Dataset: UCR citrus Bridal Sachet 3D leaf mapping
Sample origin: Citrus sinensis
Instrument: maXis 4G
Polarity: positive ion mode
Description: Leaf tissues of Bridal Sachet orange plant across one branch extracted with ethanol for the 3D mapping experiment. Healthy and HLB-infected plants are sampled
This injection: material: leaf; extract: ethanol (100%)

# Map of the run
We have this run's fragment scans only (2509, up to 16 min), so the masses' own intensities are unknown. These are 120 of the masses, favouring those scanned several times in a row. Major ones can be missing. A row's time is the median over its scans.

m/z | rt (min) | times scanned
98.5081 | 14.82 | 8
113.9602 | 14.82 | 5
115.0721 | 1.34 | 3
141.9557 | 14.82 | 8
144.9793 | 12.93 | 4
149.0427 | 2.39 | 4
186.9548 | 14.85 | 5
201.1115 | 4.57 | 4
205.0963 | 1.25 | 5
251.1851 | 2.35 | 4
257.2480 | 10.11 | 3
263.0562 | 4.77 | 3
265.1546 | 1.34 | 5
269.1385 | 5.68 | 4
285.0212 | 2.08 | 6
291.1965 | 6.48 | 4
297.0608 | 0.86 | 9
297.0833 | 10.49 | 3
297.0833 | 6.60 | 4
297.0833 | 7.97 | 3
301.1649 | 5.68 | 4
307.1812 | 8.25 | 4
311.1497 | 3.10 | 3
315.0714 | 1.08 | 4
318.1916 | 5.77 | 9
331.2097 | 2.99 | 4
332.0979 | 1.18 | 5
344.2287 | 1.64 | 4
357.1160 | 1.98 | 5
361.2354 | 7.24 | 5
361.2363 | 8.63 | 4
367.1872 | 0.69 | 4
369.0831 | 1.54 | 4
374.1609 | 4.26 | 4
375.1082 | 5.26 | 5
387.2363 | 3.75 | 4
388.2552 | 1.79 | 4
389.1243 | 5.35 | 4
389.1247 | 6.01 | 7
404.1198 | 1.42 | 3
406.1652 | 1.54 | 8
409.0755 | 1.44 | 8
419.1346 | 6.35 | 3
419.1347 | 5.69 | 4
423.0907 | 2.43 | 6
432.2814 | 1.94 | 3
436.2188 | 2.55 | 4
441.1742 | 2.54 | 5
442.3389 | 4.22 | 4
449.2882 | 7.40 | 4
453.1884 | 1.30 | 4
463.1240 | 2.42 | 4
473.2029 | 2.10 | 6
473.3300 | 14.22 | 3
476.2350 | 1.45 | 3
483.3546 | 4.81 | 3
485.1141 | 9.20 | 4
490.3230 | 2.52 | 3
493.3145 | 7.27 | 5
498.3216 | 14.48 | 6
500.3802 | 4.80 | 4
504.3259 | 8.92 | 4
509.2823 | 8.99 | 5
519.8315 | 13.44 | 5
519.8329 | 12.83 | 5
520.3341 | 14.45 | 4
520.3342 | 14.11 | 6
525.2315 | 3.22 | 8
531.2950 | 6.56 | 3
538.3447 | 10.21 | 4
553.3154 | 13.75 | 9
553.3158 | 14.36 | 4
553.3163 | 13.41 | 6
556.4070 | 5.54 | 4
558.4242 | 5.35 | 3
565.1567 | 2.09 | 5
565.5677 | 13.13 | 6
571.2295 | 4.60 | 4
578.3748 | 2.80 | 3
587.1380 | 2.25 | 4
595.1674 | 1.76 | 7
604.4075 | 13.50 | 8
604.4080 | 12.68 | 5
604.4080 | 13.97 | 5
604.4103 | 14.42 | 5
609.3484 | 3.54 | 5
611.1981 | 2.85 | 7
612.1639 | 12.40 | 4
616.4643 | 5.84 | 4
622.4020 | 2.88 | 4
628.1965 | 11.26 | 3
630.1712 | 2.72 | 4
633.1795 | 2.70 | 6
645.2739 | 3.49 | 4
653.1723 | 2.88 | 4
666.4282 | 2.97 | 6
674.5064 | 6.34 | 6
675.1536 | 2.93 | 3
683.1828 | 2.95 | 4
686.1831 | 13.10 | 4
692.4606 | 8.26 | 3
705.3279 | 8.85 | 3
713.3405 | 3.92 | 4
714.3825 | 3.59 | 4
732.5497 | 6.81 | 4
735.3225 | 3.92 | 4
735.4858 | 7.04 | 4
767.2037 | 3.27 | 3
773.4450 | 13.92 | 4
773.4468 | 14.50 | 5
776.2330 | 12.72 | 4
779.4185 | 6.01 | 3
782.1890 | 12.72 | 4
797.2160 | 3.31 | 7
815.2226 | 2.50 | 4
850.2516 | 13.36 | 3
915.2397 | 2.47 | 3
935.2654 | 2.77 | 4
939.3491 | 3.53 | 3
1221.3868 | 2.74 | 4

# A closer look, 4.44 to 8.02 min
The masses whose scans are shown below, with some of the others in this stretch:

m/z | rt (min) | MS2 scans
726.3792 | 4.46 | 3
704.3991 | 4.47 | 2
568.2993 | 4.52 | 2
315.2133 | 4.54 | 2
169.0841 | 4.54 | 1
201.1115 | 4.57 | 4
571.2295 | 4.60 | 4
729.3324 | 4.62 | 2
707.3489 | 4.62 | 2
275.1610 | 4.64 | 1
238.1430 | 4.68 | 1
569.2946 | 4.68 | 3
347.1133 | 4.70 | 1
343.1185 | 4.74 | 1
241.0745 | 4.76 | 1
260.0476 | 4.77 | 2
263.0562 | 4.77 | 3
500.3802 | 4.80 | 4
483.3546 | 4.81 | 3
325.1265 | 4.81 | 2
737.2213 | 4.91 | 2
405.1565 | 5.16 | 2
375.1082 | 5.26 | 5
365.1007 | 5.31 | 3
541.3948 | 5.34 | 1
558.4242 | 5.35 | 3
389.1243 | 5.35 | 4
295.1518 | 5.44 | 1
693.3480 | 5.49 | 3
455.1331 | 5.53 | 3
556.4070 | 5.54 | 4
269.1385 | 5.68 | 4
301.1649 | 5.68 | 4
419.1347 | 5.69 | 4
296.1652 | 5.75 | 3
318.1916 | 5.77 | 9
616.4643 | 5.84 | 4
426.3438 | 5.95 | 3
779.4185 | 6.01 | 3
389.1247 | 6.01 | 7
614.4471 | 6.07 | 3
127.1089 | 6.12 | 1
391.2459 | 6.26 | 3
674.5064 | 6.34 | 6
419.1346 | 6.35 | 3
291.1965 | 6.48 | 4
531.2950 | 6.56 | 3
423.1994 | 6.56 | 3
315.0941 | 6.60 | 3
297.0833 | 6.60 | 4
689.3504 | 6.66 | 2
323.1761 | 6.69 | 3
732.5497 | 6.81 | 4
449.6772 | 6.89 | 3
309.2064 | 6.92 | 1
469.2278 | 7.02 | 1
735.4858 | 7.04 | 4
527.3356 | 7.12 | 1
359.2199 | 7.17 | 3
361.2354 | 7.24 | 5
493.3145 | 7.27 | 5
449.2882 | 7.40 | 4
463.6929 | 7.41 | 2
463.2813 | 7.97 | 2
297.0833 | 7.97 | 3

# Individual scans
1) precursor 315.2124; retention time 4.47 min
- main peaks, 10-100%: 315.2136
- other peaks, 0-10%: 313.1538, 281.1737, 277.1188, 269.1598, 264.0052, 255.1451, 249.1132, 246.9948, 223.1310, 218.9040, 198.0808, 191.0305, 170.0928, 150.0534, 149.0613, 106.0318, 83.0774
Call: Tentative composition C15H32NaO5+. This ion alone may not settle the call.

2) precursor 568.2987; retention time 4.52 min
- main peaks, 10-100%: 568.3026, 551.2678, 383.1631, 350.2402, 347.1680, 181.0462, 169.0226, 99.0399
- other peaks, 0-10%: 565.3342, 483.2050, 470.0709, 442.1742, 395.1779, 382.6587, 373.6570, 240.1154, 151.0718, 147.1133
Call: Neutral losses: NH3 to 551.2678. Small ions: 169.0226 C6H5N2O4+. Formula: undetermined. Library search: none.

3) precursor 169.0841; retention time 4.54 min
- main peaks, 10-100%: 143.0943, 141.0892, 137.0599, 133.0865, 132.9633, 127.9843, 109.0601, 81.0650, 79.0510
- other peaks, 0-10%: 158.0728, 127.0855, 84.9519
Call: Ion formula C9H13O3+; adduct and structure open. This scan alone may not settle the call. Much of the strong signal is not assigned to this ion.

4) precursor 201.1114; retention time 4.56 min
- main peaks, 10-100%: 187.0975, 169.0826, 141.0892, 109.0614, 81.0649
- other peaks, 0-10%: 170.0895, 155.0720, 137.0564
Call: Likely formula C10H16O4 ([M+H]+, ion C10H17O4+). This scan alone may not settle the call. Estimated probability 0.81.
Peaks:
  m/z 187.0975 C9H15O4+ (CH2 lost)
  m/z 141.0892 C8H13O2+ (C2H4O2 lost)
Structure candidates for C10H16O4 [M+H]+, most likely first:
  13% dimethyl cyclohexanedicarboxylate, COC(=O)C1CCC(C(=O)OC)CC1
  5% dimethyl cyclohexane-1,1-dicarboxylate, COC(=O)C1(C(=O)OC)CCCCC1
  82% something else

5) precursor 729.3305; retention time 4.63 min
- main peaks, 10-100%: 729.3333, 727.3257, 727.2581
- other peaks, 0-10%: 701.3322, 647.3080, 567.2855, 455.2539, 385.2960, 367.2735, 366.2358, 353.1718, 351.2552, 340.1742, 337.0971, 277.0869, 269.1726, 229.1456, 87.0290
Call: Tentative composition C33H54NaO16+. This ion alone may not settle the call.

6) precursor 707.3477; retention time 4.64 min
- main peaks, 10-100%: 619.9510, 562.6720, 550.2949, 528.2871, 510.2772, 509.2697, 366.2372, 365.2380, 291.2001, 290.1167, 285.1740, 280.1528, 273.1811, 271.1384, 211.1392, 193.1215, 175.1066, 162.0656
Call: Tentative composition C33H55O16+. This scan alone may not settle the call. Much of the strong signal is not assigned to this ion.

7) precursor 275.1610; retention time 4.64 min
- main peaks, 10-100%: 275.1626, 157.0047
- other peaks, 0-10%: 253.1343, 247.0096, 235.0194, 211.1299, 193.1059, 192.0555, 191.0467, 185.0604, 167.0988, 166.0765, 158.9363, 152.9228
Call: Ion formula C15H24NaO3+; adduct and structure open. This ion alone may not settle the call.

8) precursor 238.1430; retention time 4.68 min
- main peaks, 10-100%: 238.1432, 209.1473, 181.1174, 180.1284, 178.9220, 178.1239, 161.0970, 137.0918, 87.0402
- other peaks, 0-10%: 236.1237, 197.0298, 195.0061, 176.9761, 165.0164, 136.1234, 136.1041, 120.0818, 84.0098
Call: Ion formula C13H20NO3+; adduct and structure open. This scan alone may not settle the call.

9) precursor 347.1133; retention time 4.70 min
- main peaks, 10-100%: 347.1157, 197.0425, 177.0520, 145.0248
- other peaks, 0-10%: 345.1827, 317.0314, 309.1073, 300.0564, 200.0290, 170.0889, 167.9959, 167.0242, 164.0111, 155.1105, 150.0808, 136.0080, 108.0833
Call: Formula: undetermined. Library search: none.

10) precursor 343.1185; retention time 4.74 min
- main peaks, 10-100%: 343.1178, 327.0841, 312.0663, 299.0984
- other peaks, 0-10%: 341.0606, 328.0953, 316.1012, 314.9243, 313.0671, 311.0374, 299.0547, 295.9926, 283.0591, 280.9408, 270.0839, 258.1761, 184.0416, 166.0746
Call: Tentative composition C19H19O6+. This scan alone may not settle the call.

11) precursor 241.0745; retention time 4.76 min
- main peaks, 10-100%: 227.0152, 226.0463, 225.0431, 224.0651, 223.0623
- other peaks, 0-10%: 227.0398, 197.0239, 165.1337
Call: Reads as siloxane background ion. Estimated probability 0.95.

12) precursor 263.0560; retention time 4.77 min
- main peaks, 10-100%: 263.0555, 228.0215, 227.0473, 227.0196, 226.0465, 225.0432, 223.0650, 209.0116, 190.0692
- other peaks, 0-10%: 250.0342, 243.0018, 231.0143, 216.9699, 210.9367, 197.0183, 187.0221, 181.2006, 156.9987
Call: Reads as siloxane background ion. Estimated probability 0.95.

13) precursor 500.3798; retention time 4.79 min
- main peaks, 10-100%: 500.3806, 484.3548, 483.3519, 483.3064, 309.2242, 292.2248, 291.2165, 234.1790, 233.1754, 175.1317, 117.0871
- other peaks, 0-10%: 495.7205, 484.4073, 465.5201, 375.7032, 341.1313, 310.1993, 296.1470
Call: [M+NH4]+ of C24H50O9; probably PPG (8), CC(O)COC(C)COC(C)COC(C)COC(C)COC(C)COC(C)COC(C)CO or a near isomer. Estimated probability 0.85. Class: Organooxygen compounds.
Peaks:
  m/z 500.3806 C24H54NO9+ (precursor)
  m/z 483.3519 C24H51O9+ (NH3 lost)
  m/z 309.2242 C15H33O6+
  m/z 233.1754 C12H25O4+
  m/z 175.1317 C9H19O3+
Structure candidates for C24H50O9 [M+NH4]+, most likely first:
  42% PPG (8), CC(O)COC(C)COC(C)COC(C)COC(C)COC(C)COC(C)COC(C)CO
  8% CC(O)COC(C)COC(C)COC(C)COCC(C)OCC(C)OCC(C)OCC(C)O
  4% OCCCOCCCOCCCOCCCOCCCOCCCOCCCOCCCO
  46% something else

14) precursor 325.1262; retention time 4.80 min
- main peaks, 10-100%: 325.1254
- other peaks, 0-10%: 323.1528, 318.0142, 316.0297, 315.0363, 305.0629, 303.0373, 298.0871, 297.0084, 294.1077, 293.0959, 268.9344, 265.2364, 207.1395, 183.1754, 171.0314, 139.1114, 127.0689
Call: Ion formula C14H22NaO7+; adduct and structure open. This ion alone may not settle the call.

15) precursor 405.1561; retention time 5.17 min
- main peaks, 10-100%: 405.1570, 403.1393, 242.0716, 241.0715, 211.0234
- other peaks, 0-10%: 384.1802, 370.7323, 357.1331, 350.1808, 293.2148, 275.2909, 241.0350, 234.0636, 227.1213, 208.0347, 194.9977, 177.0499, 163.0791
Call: Likely formula C21H24O8 ([M+H]+, ion C21H25O8+). This scan alone may not settle the call. Estimated probability 0.92.
Peaks:
  m/z 405.1570 C21H25O8+ (precursor)
  m/z 357.1331 C20H21O6+ (CH4O2 lost)
  m/z 241.0715 C11H13O6+
  m/z 241.0350 C10H9O7+
  m/z 211.0234 C9H7O6+
Structure candidates for C21H24O8 [M+H]+, most likely first:
  37% Citromitin, COc1ccc(C2CC(=O)c3c(OC)c(OC)c(OC)c(OC)c3O2)cc1OC
  5% COc1c(C)cc(C2CC(=O)c3c(OC)c(OC)c(OC)c(OC)c3O2)cc1O
  5% COc1ccc(C=CC(=O)c2c(O)c(OC)c(OC)c(OC)c2OC)cc1OC
  53% something else

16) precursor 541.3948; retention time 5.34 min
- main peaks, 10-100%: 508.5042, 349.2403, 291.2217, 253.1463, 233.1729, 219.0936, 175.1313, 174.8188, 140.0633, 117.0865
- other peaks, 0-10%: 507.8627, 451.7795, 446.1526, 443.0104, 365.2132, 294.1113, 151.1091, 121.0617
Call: Ion formula C27H57O10+; adduct and structure open. This scan alone may not settle the call. Much of the strong signal is not assigned to this ion.

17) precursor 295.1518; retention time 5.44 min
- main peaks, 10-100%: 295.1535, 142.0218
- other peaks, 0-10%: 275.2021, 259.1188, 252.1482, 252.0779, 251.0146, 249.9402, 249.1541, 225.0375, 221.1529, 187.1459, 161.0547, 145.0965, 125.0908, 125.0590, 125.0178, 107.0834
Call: Neutral losses: C2H2O3 to 221.1529. Formula: undetermined. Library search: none.

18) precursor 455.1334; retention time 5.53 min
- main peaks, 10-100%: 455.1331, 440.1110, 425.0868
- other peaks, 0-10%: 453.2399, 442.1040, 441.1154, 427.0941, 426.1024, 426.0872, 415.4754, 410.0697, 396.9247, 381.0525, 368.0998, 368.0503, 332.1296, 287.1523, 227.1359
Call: Likely formula C22H24O9 ([M+Na]+, ion C22H24NaO9+). This scan alone may not settle the call. Estimated probability 0.71.
Peaks:
  m/z 455.1331 C22H24NaO9+ (precursor)
  m/z 425.0868 C20H18NaO9+ (C2H6 lost)

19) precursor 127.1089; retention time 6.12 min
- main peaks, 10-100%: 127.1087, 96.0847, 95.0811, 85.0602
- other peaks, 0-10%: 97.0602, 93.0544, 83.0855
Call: Small ions: 83.0855 C6H11+. Formula: undetermined. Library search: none.

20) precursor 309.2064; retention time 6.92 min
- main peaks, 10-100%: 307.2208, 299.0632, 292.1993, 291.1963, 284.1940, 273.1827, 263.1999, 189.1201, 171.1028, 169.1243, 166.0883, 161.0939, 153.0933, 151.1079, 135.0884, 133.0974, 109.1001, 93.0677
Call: Tentative composition C18H29O4+. Much of the strong signal is not assigned to this ion.

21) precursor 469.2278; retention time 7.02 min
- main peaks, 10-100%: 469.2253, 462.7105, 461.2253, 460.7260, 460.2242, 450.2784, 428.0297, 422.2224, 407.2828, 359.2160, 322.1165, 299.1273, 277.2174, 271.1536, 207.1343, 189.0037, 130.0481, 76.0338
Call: Formula: undetermined. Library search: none.

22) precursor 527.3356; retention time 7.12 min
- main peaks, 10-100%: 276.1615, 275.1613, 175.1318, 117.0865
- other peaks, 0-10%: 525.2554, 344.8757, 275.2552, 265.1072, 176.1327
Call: Ion formula C30H48NaO6+; adduct and structure open. This scan alone may not settle the call. Estimated probability 0.93.
Peaks:
  m/z 275.2552 C16H35O3+
  m/z 265.1072 C14H17O5+
  m/z 175.1318 C9H19O3+

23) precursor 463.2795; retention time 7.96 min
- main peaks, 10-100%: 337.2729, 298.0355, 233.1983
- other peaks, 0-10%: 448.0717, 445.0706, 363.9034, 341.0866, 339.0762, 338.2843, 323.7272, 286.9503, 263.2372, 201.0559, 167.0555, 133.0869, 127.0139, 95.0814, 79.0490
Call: Tentatively CCCCCC=CCC=CCCCCCCCC(=O)OCC(O)COP(=O)(O)OCC or a related isomer (C23H43O7P, [M+H]+). Estimated probability 0.68.
Peaks:
  m/z 337.2729 C21H37O3+
  m/z 263.2372 C18H31O+
  m/z 133.0869 C6H13O3+
  m/z 127.0139 C2H8O4P+

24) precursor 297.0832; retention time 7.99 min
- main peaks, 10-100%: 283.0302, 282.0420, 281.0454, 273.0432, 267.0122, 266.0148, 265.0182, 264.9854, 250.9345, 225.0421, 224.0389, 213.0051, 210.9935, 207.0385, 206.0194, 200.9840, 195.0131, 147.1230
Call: Neutral losses: C3H9NO2 to 206.0194. Small ions: 147.1230 C5H15N4O+. Formula: undetermined. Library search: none.

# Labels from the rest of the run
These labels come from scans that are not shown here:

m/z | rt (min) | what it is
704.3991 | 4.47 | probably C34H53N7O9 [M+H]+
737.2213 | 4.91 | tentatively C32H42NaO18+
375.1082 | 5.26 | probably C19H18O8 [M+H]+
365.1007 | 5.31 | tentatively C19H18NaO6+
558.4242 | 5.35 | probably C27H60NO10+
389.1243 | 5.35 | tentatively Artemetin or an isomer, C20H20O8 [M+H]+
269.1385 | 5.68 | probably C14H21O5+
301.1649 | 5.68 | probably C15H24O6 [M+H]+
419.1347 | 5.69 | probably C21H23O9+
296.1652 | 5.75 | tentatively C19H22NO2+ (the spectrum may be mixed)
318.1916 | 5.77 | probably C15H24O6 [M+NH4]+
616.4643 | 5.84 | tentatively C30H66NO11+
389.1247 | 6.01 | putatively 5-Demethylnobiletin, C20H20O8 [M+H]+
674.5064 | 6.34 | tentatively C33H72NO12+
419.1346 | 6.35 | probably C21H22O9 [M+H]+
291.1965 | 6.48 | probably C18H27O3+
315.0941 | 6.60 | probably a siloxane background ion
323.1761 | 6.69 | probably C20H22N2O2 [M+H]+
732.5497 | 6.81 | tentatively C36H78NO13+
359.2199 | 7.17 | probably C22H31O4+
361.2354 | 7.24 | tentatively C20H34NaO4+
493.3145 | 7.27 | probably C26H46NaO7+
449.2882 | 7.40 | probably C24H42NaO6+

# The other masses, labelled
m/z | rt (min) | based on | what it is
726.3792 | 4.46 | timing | probably [M+Na]+ of the molecule that gives 704.3991 (C34H53N7O9)
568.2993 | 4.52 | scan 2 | unknown
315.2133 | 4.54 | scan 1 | tentatively C15H32NaO5+
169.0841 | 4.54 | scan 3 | probably C9H13O3+ (the spectrum may be mixed)
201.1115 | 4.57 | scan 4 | probably C10H16O4 [M+H]+
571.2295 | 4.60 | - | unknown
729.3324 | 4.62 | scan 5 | tentatively C33H54NaO16+
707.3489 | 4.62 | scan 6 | tentatively C33H55O16+ (the spectrum may be mixed)
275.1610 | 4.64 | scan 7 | probably C15H24NaO3+
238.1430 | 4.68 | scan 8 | probably C13H20NO3+
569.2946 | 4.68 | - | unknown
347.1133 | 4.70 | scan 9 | unknown
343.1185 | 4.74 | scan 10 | tentatively C19H19O6+
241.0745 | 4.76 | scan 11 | probably a siloxane background ion
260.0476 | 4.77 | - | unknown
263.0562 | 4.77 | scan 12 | probably a siloxane background ion
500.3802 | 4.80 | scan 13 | likely PPG (8) or an isomer, C24H50O9 [M+NH4]+, usually a lab contaminant
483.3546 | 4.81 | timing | probably [M+H]+ of the molecule that gives 500.3802 (likely PPG (8) or an isomer), usually a lab contaminant
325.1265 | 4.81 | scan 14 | probably C14H22NaO7+
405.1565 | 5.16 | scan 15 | probably C21H24O8 [M+H]+
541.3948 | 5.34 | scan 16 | probably C27H57O10+ (the spectrum may be mixed)
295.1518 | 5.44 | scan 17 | unknown
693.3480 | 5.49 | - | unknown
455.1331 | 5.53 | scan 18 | probably C22H24O9 [M+Na]+
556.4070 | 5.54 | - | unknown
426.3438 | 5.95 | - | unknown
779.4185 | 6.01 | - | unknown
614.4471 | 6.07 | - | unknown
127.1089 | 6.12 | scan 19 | unknown
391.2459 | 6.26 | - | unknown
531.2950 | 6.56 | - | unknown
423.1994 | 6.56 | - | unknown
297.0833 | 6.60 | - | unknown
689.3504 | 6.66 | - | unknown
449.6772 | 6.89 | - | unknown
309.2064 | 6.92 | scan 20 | tentatively C18H29O4+ (the spectrum may be mixed)
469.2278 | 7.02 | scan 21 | unknown
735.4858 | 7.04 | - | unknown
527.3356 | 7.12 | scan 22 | probably C30H48NaO6+
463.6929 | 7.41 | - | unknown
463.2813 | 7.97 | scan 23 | tentatively CCCCCC=CCC=CCCCCCCCC(=O)OCC(O)COP(=O)(O)OCC or an isomer, C23H43O7P [M+H]+
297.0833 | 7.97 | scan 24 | unknown

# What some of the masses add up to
- At 4.47 min, 2 masses probably come from one molecule, C34H53N7O9: 704.3991 [M+H]+ and 726.3792 [M+Na]+.
- At 4.80 min, 2 masses probably come from one molecule, likely PPG (8) or an isomer (C24H50O9), usually a lab contaminant: 500.3802 [M+NH4]+ and 483.3546 [M+H]+.